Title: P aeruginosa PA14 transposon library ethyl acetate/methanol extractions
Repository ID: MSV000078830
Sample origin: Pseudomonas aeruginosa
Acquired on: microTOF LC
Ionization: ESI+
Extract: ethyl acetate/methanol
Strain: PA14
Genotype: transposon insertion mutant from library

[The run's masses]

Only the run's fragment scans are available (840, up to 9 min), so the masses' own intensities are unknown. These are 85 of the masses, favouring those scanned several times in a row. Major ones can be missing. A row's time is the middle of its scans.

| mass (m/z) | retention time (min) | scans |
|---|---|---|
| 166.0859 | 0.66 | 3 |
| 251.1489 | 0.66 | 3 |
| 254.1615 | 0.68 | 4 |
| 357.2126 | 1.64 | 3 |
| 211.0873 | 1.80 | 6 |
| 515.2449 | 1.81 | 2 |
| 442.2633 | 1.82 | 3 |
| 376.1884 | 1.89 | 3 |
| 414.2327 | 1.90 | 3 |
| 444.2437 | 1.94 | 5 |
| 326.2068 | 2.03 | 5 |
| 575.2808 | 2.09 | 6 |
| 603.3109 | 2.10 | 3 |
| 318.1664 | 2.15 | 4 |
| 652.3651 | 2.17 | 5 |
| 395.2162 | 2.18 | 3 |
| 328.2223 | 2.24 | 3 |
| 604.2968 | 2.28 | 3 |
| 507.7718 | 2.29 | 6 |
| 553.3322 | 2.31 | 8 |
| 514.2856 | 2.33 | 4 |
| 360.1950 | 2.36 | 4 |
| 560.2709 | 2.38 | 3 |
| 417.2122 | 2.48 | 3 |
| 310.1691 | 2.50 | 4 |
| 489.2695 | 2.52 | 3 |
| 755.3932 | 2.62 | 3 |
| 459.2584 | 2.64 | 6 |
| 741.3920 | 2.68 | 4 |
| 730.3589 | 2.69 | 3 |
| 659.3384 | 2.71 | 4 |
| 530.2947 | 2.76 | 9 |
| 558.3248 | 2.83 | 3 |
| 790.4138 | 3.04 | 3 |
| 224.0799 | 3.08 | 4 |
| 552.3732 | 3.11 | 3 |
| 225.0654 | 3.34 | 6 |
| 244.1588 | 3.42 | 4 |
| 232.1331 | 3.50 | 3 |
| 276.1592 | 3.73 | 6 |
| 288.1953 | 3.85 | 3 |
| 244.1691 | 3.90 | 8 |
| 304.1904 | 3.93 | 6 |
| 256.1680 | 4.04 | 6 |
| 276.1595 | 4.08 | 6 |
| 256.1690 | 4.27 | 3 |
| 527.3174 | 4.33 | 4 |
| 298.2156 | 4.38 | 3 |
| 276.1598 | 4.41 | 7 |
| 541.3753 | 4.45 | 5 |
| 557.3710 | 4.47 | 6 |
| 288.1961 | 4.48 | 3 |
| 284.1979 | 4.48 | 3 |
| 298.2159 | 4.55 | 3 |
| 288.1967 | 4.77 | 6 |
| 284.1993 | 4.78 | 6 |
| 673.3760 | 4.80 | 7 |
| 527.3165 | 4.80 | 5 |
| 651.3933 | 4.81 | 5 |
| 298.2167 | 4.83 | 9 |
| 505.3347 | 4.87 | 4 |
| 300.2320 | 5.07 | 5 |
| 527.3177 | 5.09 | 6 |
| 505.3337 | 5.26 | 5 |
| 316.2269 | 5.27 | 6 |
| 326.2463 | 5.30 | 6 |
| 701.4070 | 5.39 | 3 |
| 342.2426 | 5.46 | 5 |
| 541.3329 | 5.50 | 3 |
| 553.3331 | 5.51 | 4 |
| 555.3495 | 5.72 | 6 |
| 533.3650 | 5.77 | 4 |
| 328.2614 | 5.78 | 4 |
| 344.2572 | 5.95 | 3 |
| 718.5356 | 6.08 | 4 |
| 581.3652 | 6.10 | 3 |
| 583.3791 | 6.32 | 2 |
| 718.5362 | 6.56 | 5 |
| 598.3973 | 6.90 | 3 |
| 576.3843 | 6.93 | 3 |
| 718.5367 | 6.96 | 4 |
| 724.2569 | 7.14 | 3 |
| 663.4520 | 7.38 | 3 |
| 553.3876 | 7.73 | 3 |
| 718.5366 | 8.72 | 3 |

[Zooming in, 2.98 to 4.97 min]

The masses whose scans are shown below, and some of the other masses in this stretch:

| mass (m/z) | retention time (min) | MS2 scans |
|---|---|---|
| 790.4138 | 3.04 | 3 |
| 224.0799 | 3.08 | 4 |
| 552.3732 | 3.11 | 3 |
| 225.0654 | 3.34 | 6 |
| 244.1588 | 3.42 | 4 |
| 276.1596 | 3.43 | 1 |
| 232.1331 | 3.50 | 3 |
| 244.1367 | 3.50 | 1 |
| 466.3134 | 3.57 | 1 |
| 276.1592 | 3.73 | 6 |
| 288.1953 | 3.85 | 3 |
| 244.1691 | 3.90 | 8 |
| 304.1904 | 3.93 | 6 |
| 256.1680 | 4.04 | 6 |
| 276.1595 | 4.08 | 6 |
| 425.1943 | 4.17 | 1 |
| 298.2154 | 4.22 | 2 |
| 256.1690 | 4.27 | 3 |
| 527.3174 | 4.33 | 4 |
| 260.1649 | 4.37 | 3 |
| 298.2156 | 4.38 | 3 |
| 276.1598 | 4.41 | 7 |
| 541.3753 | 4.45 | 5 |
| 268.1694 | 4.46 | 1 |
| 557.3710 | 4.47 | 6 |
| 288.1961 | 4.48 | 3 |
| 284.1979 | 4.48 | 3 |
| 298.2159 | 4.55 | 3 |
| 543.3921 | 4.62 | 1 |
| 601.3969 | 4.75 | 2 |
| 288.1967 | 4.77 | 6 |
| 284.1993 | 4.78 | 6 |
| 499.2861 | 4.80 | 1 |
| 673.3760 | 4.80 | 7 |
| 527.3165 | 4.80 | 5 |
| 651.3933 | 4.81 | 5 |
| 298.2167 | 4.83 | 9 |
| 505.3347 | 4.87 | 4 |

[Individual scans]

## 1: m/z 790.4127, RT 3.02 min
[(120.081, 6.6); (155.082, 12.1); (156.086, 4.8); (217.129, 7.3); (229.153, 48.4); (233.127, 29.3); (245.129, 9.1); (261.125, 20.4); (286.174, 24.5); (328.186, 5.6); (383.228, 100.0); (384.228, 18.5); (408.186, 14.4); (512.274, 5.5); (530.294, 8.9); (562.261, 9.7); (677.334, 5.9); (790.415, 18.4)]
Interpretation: [M+H]+ of C41H55N7O9; a weak lead is CCC(C)C(NC(=O)C1CCCN1C(=O)CNC(=O)C1CCCN1C(=O)C(Cc1ccccc1)NC(=O)C1CCCN1C(=O)C(N)Cc1ccc(O)cc1)C(=O)O or something close to it. Confidence 0.67.
Peaks: m/z 120.081 C8H10N+ | m/z 155.082 C7H11N2O2+ | m/z 217.129 C8H17N4O3+ | m/z 229.153 C11H21N2O3+ | m/z 245.129 C14H17N2O2+ | m/z 790.415 C41H56N7O9+ (precursor)

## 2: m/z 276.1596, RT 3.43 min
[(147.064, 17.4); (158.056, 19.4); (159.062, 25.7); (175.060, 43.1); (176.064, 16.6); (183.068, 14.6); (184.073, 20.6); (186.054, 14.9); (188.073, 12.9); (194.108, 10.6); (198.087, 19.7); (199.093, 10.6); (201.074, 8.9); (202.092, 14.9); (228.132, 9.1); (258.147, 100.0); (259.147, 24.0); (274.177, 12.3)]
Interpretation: Best ion formula, uncertain: C16H22NO3+. Much of the strong signal is not assigned to this ion.

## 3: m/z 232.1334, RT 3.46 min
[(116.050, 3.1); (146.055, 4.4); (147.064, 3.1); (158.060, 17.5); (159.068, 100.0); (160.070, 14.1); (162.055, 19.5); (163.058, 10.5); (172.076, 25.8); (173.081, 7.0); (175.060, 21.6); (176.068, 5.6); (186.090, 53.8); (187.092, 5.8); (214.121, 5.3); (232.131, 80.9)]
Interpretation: [M+H]+ of C14H17NO2; best candidate, uncertain: 1-hydroxy-2-pentylquinolin-4-one, CCCCCc1cc(=O)c2ccccc2n1O. Confidence 0.57. Likely class: Quinolines and derivatives.
Ranked candidates for C14H17NO2 [M+H]+: 1-hydroxy-2-pentylquinolin-4-one, CCCCCc1cc(=O)c2ccccc2n1O: 57% | other: 43%
Peaks: m/z 158.060 C10H8NO+ | m/z 162.055 C9H8NO2+ | m/z 172.076 C11H10NO+ | m/z 186.090 C12H12NO+ | m/z 214.121 C14H16NO+ | m/z 232.131 C14H18NO2+ (precursor)

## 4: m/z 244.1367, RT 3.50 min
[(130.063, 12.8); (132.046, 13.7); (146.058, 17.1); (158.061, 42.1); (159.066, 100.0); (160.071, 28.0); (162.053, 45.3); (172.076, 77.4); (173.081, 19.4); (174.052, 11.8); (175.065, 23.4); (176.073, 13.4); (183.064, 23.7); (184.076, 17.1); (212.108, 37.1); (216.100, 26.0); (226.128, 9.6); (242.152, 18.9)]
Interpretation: Likely calcium adduct ion: CaC14H22N+. Confidence 0.63.

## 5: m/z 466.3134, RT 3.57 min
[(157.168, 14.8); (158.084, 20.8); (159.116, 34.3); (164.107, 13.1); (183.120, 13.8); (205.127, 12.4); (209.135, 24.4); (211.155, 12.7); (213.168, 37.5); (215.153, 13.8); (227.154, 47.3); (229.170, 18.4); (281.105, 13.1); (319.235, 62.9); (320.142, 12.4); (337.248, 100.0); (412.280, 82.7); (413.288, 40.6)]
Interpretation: Best ion formula, uncertain: C26H44NO6+. Confidence 0.87. Likely class: Steroids and steroid derivatives.
Peaks: m/z 159.116 C12H15+ | m/z 164.107 C10H14NO+ | m/z 413.288 C23H41O6+

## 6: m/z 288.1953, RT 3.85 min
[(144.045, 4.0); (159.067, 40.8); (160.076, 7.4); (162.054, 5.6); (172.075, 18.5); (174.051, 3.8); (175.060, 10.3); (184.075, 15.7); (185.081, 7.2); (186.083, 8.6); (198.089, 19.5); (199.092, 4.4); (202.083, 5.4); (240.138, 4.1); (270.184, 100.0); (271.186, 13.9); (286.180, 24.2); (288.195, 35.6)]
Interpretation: Best ion formula, uncertain: C18H26NO2+. A better scan would help confirm this. Confidence 0.63.
Peaks: m/z 144.045 C9H6NO+ | m/z 160.076 C10H10NO+ | m/z 162.054 C9H8NO2+ | m/z 172.075 C11H10NO+ | m/z 240.138 C16H18NO+ | m/z 270.184 C18H24NO+ | m/z 288.195 C18H26NO2+ (precursor)

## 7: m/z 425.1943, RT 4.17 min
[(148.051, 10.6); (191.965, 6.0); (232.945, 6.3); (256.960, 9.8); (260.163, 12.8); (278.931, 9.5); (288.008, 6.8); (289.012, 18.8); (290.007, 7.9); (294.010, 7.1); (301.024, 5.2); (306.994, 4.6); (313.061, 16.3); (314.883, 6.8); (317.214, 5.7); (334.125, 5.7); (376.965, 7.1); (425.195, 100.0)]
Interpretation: Best ion formula, uncertain: C20H34NaO6S+. A better scan would help confirm this.

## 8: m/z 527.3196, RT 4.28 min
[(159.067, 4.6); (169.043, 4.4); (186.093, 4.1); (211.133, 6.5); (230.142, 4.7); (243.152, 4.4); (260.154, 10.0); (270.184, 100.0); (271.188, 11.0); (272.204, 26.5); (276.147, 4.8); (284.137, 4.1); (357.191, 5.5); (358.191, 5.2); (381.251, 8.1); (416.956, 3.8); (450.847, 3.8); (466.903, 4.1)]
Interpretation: [M+Na]+ of C26H48O9; a weak lead is Rha-C10-C10, CCCCCCCC(CC(=O)O)OC(=O)CC(CCCCCCC)OC1OC(C)C(O)C(O)C1O or something close to it. A better scan would help confirm this. Confidence 0.69.
Ranked candidates for C26H48O9 [M+Na]+: Rha-C10-C10, CCCCCCCC(CC(=O)O)OC(=O)CC(CCCCCCC)OC1OC(C)C(O)C(O)C1O: 33% | other: 67%
Peaks: m/z 381.251 C18H37O8+

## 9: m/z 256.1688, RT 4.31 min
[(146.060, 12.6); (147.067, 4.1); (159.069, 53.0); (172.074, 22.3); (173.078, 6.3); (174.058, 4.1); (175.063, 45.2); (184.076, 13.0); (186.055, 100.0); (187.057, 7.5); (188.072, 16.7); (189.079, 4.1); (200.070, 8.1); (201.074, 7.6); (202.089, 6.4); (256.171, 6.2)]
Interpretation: Best ion formula, uncertain: C17H22NO+. A better scan would help confirm this. Much of the strong signal is not assigned to this ion.

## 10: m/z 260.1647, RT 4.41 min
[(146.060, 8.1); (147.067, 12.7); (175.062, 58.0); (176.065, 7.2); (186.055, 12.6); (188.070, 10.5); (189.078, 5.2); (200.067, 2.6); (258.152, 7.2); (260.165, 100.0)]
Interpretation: Ion C16H22NO2+, likely [M+H]+ of C16H21NO2; structure open. Confidence 0.79.
Ranked candidates for C16H21NO2 [M+H]+: 2-heptyl-3-hydroxy-4(1H)-Quinolone, CCCCCCCc1nc2ccccc2c(O)c1O: 39% | other: 61%
Peaks: m/z 146.060 C9H8NO+ | m/z 188.070 C11H10NO2+ | m/z 260.165 C16H22NO2+ (precursor)

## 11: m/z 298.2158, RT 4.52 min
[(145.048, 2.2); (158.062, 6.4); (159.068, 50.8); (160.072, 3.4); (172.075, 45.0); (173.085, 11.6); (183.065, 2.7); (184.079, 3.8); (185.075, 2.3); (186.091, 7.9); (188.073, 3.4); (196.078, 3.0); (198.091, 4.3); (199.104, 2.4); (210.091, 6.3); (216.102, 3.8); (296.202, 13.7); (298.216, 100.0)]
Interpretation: [M+H]+ of C20H27NO; a weak lead is CCCCCCCCC=CCc1cc(=O)c2ccccc2[nH]1 or something close to it. Confidence 0.50.
Peaks: m/z 158.062 C10H8NO+ | m/z 172.075 C11H10NO+ | m/z 186.091 C12H12NO+ | m/z 198.091 C13H12NO+ | m/z 298.216 C20H28NO+ (precursor)

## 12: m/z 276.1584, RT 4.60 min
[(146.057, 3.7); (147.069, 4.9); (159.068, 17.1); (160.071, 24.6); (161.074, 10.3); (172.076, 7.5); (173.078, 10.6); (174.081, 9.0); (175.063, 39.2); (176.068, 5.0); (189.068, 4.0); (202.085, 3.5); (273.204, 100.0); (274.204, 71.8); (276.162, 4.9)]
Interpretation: Best ion formula, uncertain: C16H22NO3+. Much of the strong signal is not assigned to this ion.

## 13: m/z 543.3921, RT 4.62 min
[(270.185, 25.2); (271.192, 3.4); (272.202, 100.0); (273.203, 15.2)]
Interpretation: Best ion formula, uncertain: C36H51N2O2+. Confidence 0.76.
Peaks: m/z 270.185 C18H24NO+ | m/z 272.202 C18H26NO+

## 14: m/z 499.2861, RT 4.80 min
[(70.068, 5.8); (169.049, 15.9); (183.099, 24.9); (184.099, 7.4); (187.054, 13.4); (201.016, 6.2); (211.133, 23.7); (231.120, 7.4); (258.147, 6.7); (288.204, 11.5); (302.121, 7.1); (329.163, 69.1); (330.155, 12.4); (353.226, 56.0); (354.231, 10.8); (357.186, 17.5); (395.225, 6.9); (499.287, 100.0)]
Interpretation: [M+Na]+ of C24H44O9; a weak lead is CCCCCCCC(CC(=O)O)OC(=O)CC(CCCCC)OC1OC(C)C(O)C(O)C1O or something close to it. Confidence 0.52.
Ranked candidates for C24H44O9 [M+Na]+: CCCCCCCC(CC(=O)O)OC(=O)CC(CCCCC)OC1OC(C)C(O)C(O)C1O: 14% | CCCCCCCC(CC(=O)OC(CCCCC)CC(=O)O)OC1OC(C)C(O)C(O)C1O (in silico): 5% | other: 81%
Peaks: m/z 183.099 C8H16NaO3+ | m/z 211.133 C12H19O3+ | m/z 329.163 C16H25O7+ | m/z 353.226 C18H34NaO5+ | m/z 357.186 C16H30NaO7+ | m/z 395.225 C18H35O9+ | m/z 499.287 C24H44NaO9+ (precursor)

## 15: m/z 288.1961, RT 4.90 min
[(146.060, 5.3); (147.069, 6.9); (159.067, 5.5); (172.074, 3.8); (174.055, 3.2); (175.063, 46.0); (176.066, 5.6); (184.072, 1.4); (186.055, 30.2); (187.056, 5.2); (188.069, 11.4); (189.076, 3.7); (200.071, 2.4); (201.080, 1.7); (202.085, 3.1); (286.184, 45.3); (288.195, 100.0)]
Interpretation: The ion is C18H26NO2+.

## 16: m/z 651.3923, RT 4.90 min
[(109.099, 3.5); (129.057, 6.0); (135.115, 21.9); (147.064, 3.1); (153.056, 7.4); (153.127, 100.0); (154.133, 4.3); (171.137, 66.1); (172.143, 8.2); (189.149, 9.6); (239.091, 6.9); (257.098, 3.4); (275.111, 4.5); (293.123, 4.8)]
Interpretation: [M+H]+ of C32H58O13; a weak lead is Rha-Rha-C10-C10, CCCCCCCC(CC(=O)O)OC(=O)CC(CCCCCCC)OC1OC(C)C(O)C(O)C1OC1OC(C)C(O)C(O)C1O or something close to it. Confidence 0.62.
Peaks: m/z 153.056 C8H9O3+ | m/z 153.127 C10H17O+ | m/z 171.137 C10H19O2+ | m/z 189.149 C10H21O3+ | m/z 239.091 C12H15O5+ | m/z 275.111 C12H19O7+ | m/z 293.123 C12H21O8+

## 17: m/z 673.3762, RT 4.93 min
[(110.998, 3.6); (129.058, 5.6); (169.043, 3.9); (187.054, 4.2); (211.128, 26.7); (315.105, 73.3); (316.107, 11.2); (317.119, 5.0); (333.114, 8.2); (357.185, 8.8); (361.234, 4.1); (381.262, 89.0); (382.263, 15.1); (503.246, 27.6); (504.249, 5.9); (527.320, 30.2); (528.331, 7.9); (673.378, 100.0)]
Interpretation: Appears at about the same time as scan 16, and together they fit one molecule, C32H58O13, as [M+H]+ there and [M+Na]+ here. [M+Na]+ of C32H58O13; a weak lead is Rha-Rha-C10-C10, CCCCCCCC(CC(=O)O)OC(=O)CC(CCCCCCC)OC1OC(C)C(O)C(O)C1OC1OC(C)C(O)C(O)C1O or something close to it. Confidence 0.65. Likely class: Fatty Acyls.
Peaks: m/z 211.128 C10H20NaO3+ | m/z 527.320 C26H48NaO9+ | m/z 673.378 C32H58NaO13+ (precursor)

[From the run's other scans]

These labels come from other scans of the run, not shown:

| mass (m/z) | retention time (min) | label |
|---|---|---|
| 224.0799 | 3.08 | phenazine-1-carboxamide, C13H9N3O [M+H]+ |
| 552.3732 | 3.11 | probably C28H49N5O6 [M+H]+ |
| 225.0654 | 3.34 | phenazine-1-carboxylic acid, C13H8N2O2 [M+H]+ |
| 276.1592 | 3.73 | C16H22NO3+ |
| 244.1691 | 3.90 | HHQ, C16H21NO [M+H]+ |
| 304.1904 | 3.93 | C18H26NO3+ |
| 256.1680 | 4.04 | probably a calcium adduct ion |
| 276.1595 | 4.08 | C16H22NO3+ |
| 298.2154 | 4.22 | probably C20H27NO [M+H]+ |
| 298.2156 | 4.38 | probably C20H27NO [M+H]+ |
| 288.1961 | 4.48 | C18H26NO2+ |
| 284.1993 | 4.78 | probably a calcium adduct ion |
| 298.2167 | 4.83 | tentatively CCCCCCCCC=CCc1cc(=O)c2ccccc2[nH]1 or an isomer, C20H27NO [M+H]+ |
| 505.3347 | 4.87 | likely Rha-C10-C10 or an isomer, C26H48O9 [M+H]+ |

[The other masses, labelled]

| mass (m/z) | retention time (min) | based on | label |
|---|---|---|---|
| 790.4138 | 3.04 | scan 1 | tentatively CCC(C)C(NC(=O)C1CCCN1C(=O)CNC(=O)C1CCCN1C(=O)C(Cc1ccccc1)NC(=O)C1CCCN1C(=O)C(N)Cc1ccc(O)cc1)C(=O)O or an isomer, C41H55N7O9 [M+H]+ |
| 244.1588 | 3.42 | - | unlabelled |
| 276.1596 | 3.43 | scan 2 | tentatively C16H22NO3+ (the spectrum may be mixed) |
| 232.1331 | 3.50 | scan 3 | tentatively 1-hydroxy-2-pentylquinolin-4-one, C14H17NO2 [M+H]+ |
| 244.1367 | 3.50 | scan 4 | probably a calcium adduct ion |
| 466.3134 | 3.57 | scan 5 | tentatively C26H44NO6+ |
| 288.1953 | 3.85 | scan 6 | tentatively C18H26NO2+ |
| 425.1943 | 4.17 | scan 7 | tentatively C20H34NaO6S+ |
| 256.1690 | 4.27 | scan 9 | tentatively C17H22NO+ (the spectrum may be mixed) |
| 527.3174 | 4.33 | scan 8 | tentatively Rha-C10-C10 or an isomer, C26H48O9 [M+Na]+ |
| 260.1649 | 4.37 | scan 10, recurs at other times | probably C16H21NO2 [M+H]+ (perhaps background, or a peak's tail) |
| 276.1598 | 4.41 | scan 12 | tentatively C16H22NO3+ (the spectrum may be mixed) |
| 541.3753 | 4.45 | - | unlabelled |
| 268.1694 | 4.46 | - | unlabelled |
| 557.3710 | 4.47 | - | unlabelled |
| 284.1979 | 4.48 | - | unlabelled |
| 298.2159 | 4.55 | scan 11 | tentatively CCCCCCCCC=CCc1cc(=O)c2ccccc2[nH]1 or an isomer, C20H27NO [M+H]+ |
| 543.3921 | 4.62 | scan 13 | tentatively C36H51N2O2+ |
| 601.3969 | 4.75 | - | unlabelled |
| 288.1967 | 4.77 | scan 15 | probably C18H26NO2+ |
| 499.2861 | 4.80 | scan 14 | tentatively CCCCCCCC(CC(=O)O)OC(=O)CC(CCCCC)OC1OC(C)C(O)C(O)C1O or an isomer, C24H44O9 [M+Na]+ |
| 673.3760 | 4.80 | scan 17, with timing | probably [M+Na]+ of the molecule that gives 651.3933 (tentatively Rha-Rha-C10-C10 or an isomer) |
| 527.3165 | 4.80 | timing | probably [M+Na]+ of the molecule that gives 505.3347 (likely Rha-C10-C10 or an isomer) |
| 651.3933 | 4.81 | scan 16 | tentatively Rha-Rha-C10-C10 or an isomer, C32H58O13 [M+H]+ |

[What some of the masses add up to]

- At 4.81 min, 2 masses probably come from one molecule, tentatively Rha-Rha-C10-C10 or an isomer (C32H58O13): 651.3933 [M+H]+ and 673.3760 [M+Na]+.
- At 4.87 min, 2 masses probably come from one molecule, likely Rha-C10-C10 or an isomer (C26H48O9): 505.3347 [M+H]+ and 527.3165 [M+Na]+.